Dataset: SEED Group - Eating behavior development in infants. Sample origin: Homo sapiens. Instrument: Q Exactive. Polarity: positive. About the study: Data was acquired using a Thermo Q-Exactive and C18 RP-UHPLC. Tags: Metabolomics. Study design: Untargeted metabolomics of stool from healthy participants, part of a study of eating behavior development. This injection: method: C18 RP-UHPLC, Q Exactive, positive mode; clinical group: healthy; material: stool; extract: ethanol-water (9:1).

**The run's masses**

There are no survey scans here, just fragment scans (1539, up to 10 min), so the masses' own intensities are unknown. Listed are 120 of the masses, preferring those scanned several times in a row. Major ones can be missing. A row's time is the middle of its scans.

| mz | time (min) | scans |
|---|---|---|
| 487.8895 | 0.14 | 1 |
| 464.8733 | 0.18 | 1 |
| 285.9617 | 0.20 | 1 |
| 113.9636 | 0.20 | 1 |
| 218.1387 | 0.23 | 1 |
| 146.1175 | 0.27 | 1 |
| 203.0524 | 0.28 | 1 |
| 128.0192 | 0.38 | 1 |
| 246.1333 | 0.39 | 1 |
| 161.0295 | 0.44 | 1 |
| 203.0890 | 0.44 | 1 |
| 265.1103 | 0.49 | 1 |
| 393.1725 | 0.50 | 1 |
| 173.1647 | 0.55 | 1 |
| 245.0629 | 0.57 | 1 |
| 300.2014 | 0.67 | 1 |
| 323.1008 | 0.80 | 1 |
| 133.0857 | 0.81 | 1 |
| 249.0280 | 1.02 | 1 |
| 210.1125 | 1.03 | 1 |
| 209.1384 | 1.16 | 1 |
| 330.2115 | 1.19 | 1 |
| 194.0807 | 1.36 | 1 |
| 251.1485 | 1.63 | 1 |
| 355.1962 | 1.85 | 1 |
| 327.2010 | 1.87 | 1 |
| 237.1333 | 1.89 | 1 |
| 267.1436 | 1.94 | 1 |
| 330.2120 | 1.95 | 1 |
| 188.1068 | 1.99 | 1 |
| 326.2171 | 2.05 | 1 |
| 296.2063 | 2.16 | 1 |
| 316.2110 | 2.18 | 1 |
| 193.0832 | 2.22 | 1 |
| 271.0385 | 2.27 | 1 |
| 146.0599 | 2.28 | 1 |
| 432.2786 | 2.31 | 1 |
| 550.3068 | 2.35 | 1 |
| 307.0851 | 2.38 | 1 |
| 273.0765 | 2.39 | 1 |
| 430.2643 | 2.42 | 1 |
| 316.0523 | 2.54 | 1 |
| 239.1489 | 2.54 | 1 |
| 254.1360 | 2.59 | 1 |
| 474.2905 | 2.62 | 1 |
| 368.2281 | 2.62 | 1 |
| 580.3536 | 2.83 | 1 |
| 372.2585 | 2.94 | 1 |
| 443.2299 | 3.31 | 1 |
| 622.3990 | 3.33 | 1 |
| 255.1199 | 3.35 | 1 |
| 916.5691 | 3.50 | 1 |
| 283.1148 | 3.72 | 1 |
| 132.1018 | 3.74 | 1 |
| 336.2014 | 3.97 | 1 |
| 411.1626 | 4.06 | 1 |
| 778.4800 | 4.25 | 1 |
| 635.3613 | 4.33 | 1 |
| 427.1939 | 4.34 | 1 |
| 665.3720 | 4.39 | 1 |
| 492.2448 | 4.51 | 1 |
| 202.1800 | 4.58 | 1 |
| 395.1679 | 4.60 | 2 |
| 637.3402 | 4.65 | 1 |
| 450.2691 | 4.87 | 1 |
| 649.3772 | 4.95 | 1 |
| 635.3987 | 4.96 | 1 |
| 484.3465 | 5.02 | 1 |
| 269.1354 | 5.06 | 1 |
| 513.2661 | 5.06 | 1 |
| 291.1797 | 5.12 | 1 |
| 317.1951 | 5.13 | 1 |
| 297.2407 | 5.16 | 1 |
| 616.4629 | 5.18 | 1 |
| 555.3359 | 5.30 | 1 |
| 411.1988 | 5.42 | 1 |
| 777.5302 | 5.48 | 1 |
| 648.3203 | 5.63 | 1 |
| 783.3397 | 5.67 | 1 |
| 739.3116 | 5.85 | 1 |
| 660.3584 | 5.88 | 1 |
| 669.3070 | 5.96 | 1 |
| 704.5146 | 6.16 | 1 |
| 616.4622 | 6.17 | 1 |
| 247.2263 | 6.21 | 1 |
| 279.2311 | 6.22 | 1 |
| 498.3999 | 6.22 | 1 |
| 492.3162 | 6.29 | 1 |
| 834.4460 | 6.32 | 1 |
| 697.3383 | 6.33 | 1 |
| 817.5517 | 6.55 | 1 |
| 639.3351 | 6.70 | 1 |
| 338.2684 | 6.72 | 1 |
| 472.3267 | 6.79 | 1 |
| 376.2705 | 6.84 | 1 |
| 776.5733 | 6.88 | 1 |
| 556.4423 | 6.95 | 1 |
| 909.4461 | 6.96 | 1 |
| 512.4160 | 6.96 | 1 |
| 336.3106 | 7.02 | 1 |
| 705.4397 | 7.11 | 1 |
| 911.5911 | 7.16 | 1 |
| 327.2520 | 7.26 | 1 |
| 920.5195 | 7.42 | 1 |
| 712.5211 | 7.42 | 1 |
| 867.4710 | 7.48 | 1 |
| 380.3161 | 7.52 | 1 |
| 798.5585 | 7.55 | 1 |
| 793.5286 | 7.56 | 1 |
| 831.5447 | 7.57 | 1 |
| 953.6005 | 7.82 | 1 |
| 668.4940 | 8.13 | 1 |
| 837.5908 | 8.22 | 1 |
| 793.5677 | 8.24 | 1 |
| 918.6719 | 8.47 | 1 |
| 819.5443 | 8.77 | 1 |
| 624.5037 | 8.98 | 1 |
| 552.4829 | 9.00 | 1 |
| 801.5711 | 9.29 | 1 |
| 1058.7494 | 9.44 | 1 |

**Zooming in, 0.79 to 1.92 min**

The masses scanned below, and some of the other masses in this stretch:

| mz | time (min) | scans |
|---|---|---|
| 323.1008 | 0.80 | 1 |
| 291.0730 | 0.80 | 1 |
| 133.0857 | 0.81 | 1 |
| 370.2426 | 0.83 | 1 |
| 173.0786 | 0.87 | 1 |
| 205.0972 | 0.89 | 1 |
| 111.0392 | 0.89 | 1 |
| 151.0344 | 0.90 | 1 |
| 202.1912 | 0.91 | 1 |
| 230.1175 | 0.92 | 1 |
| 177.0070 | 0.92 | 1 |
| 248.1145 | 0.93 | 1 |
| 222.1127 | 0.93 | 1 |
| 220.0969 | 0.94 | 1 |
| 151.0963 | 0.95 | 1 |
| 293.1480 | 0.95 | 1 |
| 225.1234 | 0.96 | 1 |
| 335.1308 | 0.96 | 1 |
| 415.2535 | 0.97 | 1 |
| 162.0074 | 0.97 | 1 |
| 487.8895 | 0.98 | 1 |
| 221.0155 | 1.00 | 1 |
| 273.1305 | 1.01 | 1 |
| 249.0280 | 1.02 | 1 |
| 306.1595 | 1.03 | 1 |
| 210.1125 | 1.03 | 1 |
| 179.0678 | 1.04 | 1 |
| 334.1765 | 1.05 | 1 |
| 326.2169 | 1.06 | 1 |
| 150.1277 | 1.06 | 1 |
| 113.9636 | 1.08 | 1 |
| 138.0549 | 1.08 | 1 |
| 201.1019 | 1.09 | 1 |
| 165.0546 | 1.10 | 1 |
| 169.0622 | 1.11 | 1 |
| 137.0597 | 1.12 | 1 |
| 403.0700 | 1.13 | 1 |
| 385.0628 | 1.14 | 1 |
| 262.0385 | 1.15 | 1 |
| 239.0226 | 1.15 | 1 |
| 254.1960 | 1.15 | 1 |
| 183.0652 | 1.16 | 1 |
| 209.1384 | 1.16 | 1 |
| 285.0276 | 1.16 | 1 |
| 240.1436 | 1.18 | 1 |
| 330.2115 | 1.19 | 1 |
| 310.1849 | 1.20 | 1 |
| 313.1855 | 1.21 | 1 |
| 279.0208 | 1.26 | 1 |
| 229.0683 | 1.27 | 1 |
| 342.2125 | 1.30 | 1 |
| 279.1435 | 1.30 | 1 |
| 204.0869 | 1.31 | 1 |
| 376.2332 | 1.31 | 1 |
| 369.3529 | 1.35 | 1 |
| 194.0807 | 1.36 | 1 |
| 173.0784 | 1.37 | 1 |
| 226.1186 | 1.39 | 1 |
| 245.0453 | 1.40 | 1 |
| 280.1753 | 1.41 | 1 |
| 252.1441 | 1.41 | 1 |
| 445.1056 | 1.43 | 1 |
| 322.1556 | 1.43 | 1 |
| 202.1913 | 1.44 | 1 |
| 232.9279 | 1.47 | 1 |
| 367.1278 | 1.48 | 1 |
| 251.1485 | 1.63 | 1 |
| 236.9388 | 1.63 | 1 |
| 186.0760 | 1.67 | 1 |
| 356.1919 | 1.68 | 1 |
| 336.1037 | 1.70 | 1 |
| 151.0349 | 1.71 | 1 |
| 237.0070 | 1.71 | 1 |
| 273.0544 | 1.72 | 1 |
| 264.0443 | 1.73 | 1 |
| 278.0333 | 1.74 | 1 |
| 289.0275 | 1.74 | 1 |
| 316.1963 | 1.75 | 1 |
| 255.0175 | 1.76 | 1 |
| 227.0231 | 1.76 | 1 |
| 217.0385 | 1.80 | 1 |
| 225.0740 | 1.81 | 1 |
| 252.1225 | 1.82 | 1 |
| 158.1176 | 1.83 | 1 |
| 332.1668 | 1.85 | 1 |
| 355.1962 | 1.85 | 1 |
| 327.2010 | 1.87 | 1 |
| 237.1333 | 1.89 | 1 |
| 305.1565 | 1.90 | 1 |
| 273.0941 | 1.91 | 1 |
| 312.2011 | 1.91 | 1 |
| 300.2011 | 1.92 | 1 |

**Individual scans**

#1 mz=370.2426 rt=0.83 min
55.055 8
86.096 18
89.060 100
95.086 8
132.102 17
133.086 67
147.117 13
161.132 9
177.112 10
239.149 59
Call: Ion formula probably C17H32N5O4+. Another ion of the same compound would help confirm this.
Assigned peaks:
  239.149 C11H19N4O2+
  161.132 C12H17+
  147.117 C11H15+
  132.102 C6H14NO2+
  95.086 C7H11+
  86.096 C5H12N+
  55.055 C4H7+

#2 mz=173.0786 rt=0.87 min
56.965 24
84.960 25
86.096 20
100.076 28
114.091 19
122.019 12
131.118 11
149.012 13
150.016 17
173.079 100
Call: No confident match or formula.

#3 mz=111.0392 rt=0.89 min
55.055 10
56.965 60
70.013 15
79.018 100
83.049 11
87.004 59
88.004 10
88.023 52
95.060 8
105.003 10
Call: No annotation.

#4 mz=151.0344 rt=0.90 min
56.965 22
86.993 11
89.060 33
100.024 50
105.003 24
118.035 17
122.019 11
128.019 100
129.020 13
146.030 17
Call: Probably not a sample metabolite as such: magnesium adduct ion, MgC5H7N2O2+. A better scan would help confirm this.

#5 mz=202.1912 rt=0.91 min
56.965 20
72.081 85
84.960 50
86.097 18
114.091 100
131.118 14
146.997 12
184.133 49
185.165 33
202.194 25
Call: Ion C10H24N3O+, likely [M+H]+ of C10H23N3O; structure open.
Assigned peaks:
  185.165 C10H21N2O+ loss of NH3
  131.118 C6H15N2O+ loss of C4H9N
  114.091 C6H12NO+ loss of C4H12N2
  86.097 C5H12N+
  72.081 C4H10N+
Chance of each structure for C10H23N3O [M+H]+:
  N-[4-(4-aminobutylamino)butyl]acetamide, CC(=O)NCCCCNCCCCN, p=11%
  N-[3-(4-aminobutylamino)propyl]propanamide, CCC(=O)NCCCNCCCCN (in silico), p=3%
  something else, p=86%

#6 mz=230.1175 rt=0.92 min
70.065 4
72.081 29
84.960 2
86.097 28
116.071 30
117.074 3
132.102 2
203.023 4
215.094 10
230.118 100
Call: Ion C14H16NO2+, likely [M+H]+ of C14H15NO2; structure open.
Assigned peaks:
  230.118 C14H16NO2+ (precursor)
  215.094 C13H13NO2+•
  116.071 C5H10NO2+
  72.081 C4H10N+
  70.065 C4H8N+
Chance of each structure for C14H15NO2 [M+H]+:
  5-methoxy-2,3,4,10-tetrahydro-1H-acridin-9-one, COc1cccc2c(=O)c3c([nH]c12)CCCC3, p=11%
  6-methoxy-2,4-dimethyl-2,3-dihydrofuro[3,2-c]quinoline, COc1cccc2c3c(c(C)nc12)CC(C)O3, p=6%
  something else, p=83%

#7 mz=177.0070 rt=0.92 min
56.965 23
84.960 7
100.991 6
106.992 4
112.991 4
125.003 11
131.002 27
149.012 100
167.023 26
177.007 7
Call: Likely metal adduct ion.

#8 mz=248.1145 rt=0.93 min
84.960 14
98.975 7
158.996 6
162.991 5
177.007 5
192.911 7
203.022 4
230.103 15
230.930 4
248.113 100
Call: Precursor loses H2O to 230.103.

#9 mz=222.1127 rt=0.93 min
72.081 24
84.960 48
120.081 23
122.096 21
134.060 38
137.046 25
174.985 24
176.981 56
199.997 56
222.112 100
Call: Ion formula probably C12H16NO3+.

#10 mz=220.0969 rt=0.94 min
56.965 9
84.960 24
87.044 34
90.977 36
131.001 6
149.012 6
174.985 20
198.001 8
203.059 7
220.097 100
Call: Ion formula probably C12H14NO3+.

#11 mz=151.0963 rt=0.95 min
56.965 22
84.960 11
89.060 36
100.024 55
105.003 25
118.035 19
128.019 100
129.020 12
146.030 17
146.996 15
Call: Composition C6H15O4+; not identified further. Much of the strong signal is not assigned to this ion.

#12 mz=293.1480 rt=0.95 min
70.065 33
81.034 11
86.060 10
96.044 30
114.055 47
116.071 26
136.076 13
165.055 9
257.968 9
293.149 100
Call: Ion formula probably C15H21N2O4+. The call may need more than this one scan.
Assigned peaks:
  293.149 C15H21N2O4+ (precursor)
  165.055 C9H9O3+
  136.076 C8H10NO+
  116.071 C5H10NO2+
  114.055 C5H8NO2+
  96.044 C5H6NO+
  86.060 C4H8NO+
  81.034 C5H5O+
  70.065 C4H8N+

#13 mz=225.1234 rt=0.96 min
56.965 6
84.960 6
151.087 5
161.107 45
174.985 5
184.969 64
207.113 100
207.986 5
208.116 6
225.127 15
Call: Ion C11H17N2O3+, likely [M+H]+ of C11H16N2O3; structure open.
Assigned peaks:
  207.113 C11H15N2O2+ loss of H2O
  161.107 C10H13N2+ loss of CH2O2 + H2O
  151.087 C8H11N2O+ loss of C3H6O2

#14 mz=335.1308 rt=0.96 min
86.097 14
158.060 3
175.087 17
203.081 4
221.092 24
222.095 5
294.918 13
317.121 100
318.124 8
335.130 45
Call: Precursor loses H2O to 317.121. Low-mass fragments fit 86.097 C5H12N+.

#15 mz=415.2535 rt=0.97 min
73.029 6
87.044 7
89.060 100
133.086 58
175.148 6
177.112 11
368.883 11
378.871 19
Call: [M+H]+ of C18H38O10; probably Nonaethylene glycol, OCCOCCOCCOCCOCCOCCOCCOCCOCCO or a near isomer.
Assigned peaks:
  177.112 C8H17O4+
  175.148 C13H19+
  89.060 C4H9O2+
  87.044 C4H7O2+
  73.029 C3H5O2+
Chance of each structure for C18H38O10 [M+H]+:
  Nonaethylene glycol, OCCOCCOCCOCCOCCOCCOCCOCCOCCO, p=43%
  something else, p=57%

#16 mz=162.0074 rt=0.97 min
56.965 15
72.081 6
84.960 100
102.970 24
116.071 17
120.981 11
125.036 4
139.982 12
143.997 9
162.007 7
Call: Likely metal adduct ion.

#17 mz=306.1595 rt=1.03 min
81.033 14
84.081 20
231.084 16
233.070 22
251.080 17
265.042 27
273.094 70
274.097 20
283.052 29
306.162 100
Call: Low-mass fragments fit 84.081 C5H10N+.

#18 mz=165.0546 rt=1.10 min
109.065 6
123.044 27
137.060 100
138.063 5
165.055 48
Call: Composition C9H9O3+; not identified further.
Assigned peaks:
  165.055 C9H9O3+ (precursor)
  137.060 C8H9O2+ loss of CO
  123.044 C7H7O2+ loss of C2H2O
  109.065 C7H9O+ loss of C2O2

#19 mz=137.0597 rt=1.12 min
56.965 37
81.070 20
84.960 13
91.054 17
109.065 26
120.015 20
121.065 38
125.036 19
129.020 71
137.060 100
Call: Composition C8H9O2+; not identified further.

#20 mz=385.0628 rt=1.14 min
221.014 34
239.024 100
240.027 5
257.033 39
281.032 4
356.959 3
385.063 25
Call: Candidate ion formulas, none certain: C14H17N4O5S2+, score 0.23.

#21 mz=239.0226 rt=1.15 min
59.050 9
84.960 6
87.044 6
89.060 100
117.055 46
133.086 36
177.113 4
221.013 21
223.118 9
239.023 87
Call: Precursor loses H2O to 221.013. Low-mass fragments fit 117.055 C5H9O3+, 89.060 C4H9O2+, 87.044 C4H7O2+, 59.050 C3H7O+. Candidate ion formulas, none certain: C7H13O5P2+, score 0.29.

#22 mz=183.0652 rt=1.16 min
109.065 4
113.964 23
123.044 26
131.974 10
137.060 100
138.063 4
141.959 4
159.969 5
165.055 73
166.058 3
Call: Tentatively 3,5-Dihydroxyphenylpropionoic acid, O=C(O)CCc1cc(O)cc(O)c1 (C9H10O4, [M+H]+).
Assigned peaks:
  165.055 C9H9O3+ loss of H2O
  137.060 C8H9O2+ loss of CH2O2
  123.044 C7H7O2+ loss of C2H4O2
Chance of each structure for C9H10O4 [M+H]+:
  3,5-Dihydroxyphenylpropionoic acid, O=C(O)CCc1cc(O)cc(O)c1, p=62%
  something else, p=38%

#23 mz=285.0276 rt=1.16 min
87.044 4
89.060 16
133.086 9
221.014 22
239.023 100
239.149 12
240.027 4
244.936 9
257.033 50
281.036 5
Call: Precursor loses CO to 257.033, CH2O2 to 239.023. Candidate ion formulas, none certain: C8H11ClFN2O6+, score 0.80; C10H15Cl2O5+, score 0.10. Top candidate: [M+H]+ of C8H10ClFN2O6. If C8H11ClFN2O6+: peaks explained: 257.033 C7H11ClFN2O5+, 239.023 C7H9ClFN2O4+, 221.014 C7H7ClFN2O3+, 89.060 C4H9O2+, 87.044 C4H7O2+.

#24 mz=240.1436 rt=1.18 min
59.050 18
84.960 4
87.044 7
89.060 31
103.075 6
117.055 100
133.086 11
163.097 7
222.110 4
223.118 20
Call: Composition C9H22NO6+; not identified further.
Assigned peaks:
  223.118 C9H19O6+ loss of NH3
  163.097 C7H15O4+ loss of C2H7NO2
  117.055 C5H9O3+
  103.075 C5H11O2+
  89.060 C4H9O2+
  87.044 C4H7O2+
  59.050 C3H7O+

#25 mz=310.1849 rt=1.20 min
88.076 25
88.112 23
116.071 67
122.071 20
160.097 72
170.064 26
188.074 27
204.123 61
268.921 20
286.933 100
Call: Ion formula probably C13H28NO7+. A better scan would help confirm this.
Assigned peaks:
  204.123 C9H18NO4+
  160.097 C7H14NO3+
  116.071 C5H10NO2+
  88.112 C5H14N+
  88.076 C4H10NO+

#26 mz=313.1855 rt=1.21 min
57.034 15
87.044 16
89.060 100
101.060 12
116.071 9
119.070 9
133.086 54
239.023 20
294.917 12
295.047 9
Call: Ion C13H29O8+, likely [M+H]+ of C13H28O8; structure open.
Assigned peaks:
  119.070 C5H11O3+
  101.060 C5H9O2+
  89.060 C4H9O2+
  87.044 C4H7O2+
  57.034 C3H5O+
Chance of each structure for C13H28O8 [M+H]+:
  OCCOCCOCCOCCOCCOCC(O)CO, p=35%
  something else, p=65%

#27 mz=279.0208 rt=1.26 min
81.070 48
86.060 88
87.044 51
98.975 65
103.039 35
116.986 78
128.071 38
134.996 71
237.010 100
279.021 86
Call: Precursor loses C2H2O to 237.010.

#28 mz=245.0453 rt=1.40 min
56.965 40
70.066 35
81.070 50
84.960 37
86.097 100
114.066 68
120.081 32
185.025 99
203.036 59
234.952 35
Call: Precursor loses C2H2O to 203.036, C2H4O2 to 185.025. Low-mass fragments fit 70.066 C4H8N+.

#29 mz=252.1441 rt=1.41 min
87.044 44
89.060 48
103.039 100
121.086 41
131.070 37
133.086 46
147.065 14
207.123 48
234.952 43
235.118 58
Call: Composition C10H22NO6+; not identified further.
Assigned peaks:
  235.118 C10H19O6+ loss of NH3
  207.123 C9H19O5+ loss of CH3NO
  147.065 C6H11O4+
  131.070 C6H11O3+
  121.086 C5H13O3+
  103.039 C4H7O3+
  89.060 C4H9O2+
  87.044 C4H7O2+

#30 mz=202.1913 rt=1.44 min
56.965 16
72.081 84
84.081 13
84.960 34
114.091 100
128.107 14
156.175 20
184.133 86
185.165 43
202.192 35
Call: Ion C10H24N3O+, likely [M+H]+ of C10H23N3O; structure open.
Assigned peaks:
  202.192 C10H24N3O+ (precursor)
  185.165 C10H21N2O+ loss of NH3
  128.107 C7H14NO+ loss of C3H10N2
  114.091 C6H12NO+ loss of C4H12N2
  84.081 C5H10N+
  72.081 C4H10N+
Chance of each structure for C10H23N3O [M+H]+:
  N-[4-(4-aminobutylamino)butyl]acetamide, CC(=O)NCCCCNCCCCN, p=11%
  N-[3-(4-aminobutylamino)propyl]propanamide, CCC(=O)NCCCNCCCCN (in silico), p=3%
  something else, p=86%

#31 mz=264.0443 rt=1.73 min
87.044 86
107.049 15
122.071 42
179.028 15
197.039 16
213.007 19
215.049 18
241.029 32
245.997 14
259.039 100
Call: Unassigned.

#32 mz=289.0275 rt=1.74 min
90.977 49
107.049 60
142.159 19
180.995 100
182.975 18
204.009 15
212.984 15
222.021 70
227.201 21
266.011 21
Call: No annotation.

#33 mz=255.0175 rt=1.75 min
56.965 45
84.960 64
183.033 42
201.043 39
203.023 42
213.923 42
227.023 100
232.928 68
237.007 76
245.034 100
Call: Probably not a sample metabolite as such: calcium adduct ion, CaC6H14NO5Cl+.

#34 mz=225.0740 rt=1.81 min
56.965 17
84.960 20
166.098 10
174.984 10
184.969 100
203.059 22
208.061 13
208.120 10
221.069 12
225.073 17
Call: Not annotated.

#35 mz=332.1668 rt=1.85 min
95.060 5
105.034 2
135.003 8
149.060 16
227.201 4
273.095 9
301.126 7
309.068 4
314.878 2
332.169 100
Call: Precursor loses CH5N to 301.126, C3H9N to 273.095. Low-mass fragments fit 95.060 C5H7N2+.

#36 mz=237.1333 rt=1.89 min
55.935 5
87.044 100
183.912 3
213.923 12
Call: Ion C10H21O6+, likely [M+H]+ of C10H20O6; structure open.
Assigned peaks:
  87.044 C4H7O2+
Chance of each structure for C10H20O6 [M+H]+:
  2-[2-[2-(2-hydroxyethoxy)ethoxy]ethoxy]ethyl acetate, CC(=O)OCCOCCOCCOCCO (in silico), p=20%
  something else, p=80%

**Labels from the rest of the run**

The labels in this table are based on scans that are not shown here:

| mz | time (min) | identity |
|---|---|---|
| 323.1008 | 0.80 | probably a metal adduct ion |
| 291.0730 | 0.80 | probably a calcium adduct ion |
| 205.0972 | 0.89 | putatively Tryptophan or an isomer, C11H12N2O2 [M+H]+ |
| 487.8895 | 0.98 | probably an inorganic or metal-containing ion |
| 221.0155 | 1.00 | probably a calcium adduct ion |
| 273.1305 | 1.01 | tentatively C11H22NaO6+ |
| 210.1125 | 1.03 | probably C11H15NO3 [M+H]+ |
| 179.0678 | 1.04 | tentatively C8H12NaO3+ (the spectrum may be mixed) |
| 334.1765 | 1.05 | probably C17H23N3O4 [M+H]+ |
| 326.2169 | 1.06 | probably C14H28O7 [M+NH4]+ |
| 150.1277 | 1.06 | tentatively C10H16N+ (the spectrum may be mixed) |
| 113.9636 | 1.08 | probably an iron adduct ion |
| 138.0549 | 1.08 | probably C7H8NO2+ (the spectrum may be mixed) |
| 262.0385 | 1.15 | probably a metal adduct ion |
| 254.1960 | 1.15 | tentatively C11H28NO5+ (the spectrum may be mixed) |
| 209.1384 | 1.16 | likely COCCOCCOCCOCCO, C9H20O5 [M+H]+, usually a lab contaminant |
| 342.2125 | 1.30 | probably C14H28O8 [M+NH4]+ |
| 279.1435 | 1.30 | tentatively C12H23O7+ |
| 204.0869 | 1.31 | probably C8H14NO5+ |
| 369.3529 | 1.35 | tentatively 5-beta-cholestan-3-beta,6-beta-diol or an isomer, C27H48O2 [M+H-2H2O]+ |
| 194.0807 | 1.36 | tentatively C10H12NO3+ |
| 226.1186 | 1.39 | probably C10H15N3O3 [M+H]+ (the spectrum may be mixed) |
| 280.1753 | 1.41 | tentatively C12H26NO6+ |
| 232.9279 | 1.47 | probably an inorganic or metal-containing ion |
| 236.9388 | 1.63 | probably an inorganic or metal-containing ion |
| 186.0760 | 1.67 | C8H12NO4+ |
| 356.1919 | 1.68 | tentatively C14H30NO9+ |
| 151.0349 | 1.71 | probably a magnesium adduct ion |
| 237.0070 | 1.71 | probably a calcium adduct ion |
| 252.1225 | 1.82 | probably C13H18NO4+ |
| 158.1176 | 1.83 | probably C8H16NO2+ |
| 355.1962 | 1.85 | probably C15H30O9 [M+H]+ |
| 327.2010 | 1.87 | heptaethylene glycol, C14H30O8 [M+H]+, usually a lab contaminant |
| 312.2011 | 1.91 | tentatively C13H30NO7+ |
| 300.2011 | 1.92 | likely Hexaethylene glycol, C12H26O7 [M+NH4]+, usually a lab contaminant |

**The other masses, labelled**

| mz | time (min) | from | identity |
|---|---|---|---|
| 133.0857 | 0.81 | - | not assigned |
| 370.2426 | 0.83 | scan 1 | tentatively C17H32N5O4+ |
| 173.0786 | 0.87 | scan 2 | not assigned |
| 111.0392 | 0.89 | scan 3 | not assigned |
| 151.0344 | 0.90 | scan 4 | probably a magnesium adduct ion |
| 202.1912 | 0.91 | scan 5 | probably C10H23N3O [M+H]+ |
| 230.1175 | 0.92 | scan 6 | probably C14H15NO2 [M+H]+ |
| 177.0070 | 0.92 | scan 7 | probably a metal adduct ion |
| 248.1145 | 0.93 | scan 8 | not assigned |
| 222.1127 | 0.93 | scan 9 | tentatively C12H16NO3+ |
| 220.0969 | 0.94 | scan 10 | tentatively C12H14NO3+ |
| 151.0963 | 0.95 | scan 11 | probably C6H15O4+ (the spectrum may be mixed) |
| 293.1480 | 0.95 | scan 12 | tentatively C15H21N2O4+ |
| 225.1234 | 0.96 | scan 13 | probably C11H16N2O3 [M+H]+ |
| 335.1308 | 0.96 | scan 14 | not assigned |
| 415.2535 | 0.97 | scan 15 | likely Nonaethylene glycol or an isomer, C18H38O10 [M+H]+, usually a lab contaminant |
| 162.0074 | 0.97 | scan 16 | probably a metal adduct ion |
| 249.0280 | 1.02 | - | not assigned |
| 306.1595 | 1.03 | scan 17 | not assigned |
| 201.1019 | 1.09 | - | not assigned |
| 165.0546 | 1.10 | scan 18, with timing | probably [M+H-H2O]+ of the molecule that gives 183.0652 (tentatively 3,5-Dihydroxyphenylpropionoic acid) |
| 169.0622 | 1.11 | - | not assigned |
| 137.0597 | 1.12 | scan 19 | probably C8H9O2+ |
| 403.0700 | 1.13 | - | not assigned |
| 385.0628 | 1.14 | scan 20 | not assigned |
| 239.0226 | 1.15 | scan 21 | not assigned |
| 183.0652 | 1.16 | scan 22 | tentatively 3,5-Dihydroxyphenylpropionoic acid, C9H10O4 [M+H]+ |
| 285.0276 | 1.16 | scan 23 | not assigned |
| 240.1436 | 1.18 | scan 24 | C9H22NO6+ |
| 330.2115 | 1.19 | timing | probably [M+NH4]+ of the molecule that gives 313.1855 (C13H28O8) |
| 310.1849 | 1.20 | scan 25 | tentatively C13H28NO7+ |
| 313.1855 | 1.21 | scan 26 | probably C13H28O8 [M+H]+ |
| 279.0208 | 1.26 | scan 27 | not assigned |
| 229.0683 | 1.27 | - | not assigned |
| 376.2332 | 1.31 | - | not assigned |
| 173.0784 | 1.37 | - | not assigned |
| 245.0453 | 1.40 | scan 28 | not assigned |
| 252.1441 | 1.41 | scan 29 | C10H22NO6+ |
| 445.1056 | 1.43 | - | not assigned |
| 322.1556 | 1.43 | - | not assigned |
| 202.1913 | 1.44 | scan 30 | probably C10H23N3O [M+H]+ |
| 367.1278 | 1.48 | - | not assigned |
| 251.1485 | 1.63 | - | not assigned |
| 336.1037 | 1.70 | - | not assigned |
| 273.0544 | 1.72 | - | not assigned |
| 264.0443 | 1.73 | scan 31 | not assigned |
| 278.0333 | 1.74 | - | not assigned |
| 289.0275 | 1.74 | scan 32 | not assigned |
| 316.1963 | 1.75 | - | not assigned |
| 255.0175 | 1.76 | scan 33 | probably a calcium adduct ion |
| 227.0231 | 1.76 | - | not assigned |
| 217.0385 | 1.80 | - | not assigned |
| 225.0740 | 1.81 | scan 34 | not assigned |
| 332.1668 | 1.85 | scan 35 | not assigned |
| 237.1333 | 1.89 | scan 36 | probably C10H20O6 [M+H]+ |
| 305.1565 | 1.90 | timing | probably [M+Na]+ of the molecule that gives 300.2011 (likely Hexaethylene glycol), usually a lab contaminant |
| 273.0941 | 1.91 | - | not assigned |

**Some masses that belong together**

- At 1.16 min, 2 masses probably come from one molecule, tentatively 3,5-Dihydroxyphenylpropionoic acid (C9H10O4): 183.0652 [M+H]+ and 165.0546 [M+H-H2O]+.
- At 1.21 min, 2 masses probably come from one molecule, C13H28O8: 313.1855 [M+H]+ and 330.2115 [M+NH4]+.
- At 1.92 min, 2 masses probably come from one molecule, likely Hexaethylene glycol (C12H26O7), usually a lab contaminant: 300.2011 [M+NH4]+ and 305.1565 [M+Na]+.